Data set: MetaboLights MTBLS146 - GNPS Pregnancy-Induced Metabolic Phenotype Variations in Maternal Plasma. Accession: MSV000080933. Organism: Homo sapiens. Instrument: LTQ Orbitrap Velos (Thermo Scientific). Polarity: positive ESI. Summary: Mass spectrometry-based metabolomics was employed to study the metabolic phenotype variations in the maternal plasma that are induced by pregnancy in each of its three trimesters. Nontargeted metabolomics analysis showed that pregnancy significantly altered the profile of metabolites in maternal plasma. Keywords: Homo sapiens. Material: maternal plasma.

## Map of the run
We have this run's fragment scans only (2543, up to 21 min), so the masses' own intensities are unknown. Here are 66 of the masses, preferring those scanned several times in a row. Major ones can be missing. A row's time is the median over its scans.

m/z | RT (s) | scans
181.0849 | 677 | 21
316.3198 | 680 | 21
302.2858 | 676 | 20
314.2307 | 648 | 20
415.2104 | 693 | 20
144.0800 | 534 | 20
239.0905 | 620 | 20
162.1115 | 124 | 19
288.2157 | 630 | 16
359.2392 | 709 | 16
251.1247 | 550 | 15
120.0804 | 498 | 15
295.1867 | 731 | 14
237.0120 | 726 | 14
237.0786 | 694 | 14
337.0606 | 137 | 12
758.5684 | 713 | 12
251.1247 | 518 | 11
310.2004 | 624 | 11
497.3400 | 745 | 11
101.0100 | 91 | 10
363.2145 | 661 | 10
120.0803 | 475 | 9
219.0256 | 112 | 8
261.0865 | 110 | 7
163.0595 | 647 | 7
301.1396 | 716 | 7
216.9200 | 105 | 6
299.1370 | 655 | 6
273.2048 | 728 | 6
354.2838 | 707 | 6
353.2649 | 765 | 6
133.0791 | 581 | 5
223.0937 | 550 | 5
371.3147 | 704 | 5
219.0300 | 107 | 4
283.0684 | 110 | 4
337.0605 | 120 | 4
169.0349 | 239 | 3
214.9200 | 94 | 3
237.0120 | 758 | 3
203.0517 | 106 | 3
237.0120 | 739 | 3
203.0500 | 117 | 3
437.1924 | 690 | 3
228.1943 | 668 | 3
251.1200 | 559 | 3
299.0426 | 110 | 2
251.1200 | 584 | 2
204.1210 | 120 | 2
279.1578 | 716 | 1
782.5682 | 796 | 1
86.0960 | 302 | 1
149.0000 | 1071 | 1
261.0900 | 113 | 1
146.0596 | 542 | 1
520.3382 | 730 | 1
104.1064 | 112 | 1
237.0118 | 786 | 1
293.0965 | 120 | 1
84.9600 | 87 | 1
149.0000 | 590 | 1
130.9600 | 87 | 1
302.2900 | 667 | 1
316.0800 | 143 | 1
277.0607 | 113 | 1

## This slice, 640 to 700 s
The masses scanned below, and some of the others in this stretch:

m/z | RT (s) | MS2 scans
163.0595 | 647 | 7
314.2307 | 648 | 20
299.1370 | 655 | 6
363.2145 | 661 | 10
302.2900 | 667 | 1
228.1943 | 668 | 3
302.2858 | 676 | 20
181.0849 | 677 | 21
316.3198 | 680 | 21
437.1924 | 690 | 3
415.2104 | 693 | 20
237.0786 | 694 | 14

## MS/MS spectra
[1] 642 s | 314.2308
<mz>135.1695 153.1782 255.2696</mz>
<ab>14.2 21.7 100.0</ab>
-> Tentative composition C17H32NO4+. A better scan would help confirm this. Much of the strong signal is not assigned to this ion.

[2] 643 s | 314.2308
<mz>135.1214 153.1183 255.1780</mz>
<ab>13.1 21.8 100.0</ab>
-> Tentative composition C17H32NO4+. A better scan would help confirm this. Much of the strong signal is not assigned to this ion.

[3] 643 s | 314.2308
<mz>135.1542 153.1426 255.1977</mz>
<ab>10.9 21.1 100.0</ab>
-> Tentative composition C17H32NO4+. A better scan would help confirm this. Estimated probability 0.63.
Fragment ions: 255.1977 C15H27O3+ (C2H5NO lost)

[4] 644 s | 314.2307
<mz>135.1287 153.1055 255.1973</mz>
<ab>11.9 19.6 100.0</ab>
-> Tentative composition C17H32NO4+. A better scan would help confirm this. Estimated probability 0.65.
Fragment ions: 255.1973 C15H27O3+ (C2H5NO lost)

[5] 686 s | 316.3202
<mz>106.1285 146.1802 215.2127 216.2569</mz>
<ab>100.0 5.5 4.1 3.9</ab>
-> Tentative composition C19H42NO2+. A better scan would help confirm this. Much of the strong signal is not assigned to this ion.

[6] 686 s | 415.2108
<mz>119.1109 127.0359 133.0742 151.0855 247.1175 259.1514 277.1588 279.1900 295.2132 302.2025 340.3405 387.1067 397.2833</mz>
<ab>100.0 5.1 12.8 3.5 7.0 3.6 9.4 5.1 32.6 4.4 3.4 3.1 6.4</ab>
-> Tentative composition C22H32NaO6+. A better scan would help confirm this. Much of the strong signal is not assigned to this ion.

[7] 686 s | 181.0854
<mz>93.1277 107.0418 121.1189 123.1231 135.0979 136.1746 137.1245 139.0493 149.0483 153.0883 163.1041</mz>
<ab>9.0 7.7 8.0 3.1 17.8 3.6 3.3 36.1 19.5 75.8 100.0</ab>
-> Tentative composition C10H13O3+. A better scan would help confirm this. Much of the strong signal is not assigned to this ion.

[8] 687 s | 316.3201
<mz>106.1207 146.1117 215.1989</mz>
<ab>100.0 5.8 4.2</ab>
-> Tentative composition C19H42NO2+. A better scan would help confirm this. Much of the strong signal is not assigned to this ion.

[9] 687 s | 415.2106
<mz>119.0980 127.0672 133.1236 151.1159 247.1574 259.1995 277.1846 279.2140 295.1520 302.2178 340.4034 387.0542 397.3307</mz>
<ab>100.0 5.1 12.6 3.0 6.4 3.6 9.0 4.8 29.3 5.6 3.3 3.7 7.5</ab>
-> Tentative composition C22H32NaO6+. A better scan would help confirm this. Much of the strong signal is not assigned to this ion.

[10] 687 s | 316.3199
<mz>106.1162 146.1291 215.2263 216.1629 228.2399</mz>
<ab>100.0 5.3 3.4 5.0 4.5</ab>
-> Tentative composition C19H42NO2+. A better scan would help confirm this. Much of the strong signal is not assigned to this ion.

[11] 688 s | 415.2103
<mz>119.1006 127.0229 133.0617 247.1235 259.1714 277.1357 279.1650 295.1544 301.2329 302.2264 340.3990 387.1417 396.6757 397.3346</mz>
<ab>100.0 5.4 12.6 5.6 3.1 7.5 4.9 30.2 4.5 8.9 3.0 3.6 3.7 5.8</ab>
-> Tentative composition C24H31O6+. A better scan would help confirm this. Much of the strong signal is not assigned to this ion.

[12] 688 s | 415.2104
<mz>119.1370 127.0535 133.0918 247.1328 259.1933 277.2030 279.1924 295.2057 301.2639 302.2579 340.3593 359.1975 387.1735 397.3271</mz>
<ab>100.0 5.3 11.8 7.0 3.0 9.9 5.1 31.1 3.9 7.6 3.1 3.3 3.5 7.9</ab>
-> Tentative composition C24H31O6+. A better scan would help confirm this. Much of the strong signal is not assigned to this ion.

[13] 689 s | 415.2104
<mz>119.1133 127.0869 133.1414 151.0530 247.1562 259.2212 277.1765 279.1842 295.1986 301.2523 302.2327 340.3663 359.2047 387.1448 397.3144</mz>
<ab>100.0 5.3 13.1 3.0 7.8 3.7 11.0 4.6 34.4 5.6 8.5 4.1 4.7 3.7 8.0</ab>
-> Tentative composition C24H31O6+. A better scan would help confirm this. Much of the strong signal is not assigned to this ion.

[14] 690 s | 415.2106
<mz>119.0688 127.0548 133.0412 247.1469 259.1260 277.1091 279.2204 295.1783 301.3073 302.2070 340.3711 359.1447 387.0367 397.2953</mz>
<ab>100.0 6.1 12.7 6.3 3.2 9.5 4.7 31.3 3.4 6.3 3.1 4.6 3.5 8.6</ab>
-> Tentative composition C24H31O6+. A better scan would help confirm this. Estimated probability 0.78.
Fragment ions: 119.0688 C5H11O3+; 127.0548 C10H7+; 247.1469 C19H19+; 277.1091 C15H17O5+

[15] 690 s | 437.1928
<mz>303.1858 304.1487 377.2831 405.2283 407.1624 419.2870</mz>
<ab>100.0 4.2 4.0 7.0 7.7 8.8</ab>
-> Tentative composition C24H30NaO6+. This ion alone may not settle the call. Much of the strong signal is not assigned to this ion.

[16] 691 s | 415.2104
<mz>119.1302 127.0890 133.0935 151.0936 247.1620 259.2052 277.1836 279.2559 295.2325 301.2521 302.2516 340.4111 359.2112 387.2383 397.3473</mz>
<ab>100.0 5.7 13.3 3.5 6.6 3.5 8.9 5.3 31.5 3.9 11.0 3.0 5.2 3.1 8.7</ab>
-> Tentative composition C24H31O6+. A better scan would help confirm this. Much of the strong signal is not assigned to this ion.

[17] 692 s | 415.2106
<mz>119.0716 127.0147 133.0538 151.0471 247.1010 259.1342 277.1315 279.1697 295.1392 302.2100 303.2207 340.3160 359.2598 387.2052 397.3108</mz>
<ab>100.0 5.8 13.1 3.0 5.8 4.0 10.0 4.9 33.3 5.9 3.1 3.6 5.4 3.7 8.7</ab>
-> Tentative composition C24H31O6+. A better scan would help confirm this. Estimated probability 0.78.
Fragment ions: 119.0716 C5H11O3+

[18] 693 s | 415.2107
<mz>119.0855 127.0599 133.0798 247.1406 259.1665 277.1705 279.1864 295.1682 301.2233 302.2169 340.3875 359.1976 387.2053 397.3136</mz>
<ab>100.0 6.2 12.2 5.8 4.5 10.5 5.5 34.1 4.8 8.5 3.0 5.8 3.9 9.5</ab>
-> Tentative composition C24H31O6+. A better scan would help confirm this. Estimated probability 0.80.
Fragment ions: 119.0855 C9H11+; 295.1682 C20H23O2+

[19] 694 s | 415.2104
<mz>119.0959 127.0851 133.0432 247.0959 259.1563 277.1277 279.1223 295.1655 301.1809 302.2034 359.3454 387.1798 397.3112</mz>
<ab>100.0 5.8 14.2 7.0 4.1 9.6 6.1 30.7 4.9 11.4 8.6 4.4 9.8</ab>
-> Tentative composition C24H31O6+. A better scan would help confirm this. Much of the strong signal is not assigned to this ion.

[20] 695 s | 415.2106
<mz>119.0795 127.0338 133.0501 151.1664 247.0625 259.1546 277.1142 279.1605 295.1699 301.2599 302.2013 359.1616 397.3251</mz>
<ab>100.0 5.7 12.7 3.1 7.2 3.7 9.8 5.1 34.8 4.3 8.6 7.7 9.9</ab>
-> Tentative composition C24H31O6+. A better scan would help confirm this. Much of the strong signal is not assigned to this ion.

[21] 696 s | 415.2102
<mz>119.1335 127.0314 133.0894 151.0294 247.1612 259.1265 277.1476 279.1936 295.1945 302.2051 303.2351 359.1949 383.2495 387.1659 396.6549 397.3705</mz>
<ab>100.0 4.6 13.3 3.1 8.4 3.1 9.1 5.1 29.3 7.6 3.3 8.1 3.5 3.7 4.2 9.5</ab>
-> Tentative composition C24H31O6+. A better scan would help confirm this. Much of the strong signal is not assigned to this ion.

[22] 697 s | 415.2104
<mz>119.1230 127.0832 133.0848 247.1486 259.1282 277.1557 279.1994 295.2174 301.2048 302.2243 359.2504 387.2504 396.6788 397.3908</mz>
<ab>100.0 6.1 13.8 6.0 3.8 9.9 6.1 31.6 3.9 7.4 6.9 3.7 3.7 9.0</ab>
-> Tentative composition C24H31O6+. A better scan would help confirm this. Much of the strong signal is not assigned to this ion.

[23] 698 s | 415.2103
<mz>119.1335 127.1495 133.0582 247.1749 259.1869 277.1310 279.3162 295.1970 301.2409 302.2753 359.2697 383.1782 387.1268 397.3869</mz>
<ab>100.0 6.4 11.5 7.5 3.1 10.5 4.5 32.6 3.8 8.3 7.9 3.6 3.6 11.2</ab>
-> Tentative composition C24H31O6+. A better scan would help confirm this. Much of the strong signal is not assigned to this ion.

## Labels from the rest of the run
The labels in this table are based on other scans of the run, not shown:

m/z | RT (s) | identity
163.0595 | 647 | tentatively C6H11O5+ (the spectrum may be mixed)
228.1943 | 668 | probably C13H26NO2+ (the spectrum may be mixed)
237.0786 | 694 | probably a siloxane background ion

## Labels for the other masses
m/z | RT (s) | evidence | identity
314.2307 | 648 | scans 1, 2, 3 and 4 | tentatively C17H32NO4+ (the spectrum may be mixed)
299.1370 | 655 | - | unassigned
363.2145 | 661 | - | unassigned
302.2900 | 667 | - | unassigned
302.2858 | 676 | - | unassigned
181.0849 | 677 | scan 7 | tentatively C10H13O3+ (the spectrum may be mixed)
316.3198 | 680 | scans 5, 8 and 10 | tentatively C19H42NO2+ (the spectrum may be mixed)
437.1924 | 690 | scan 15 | tentatively C24H30NaO6+ (the spectrum may be mixed)
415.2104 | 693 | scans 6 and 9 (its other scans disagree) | tentatively C22H32NaO6+ (the spectrum may be mixed)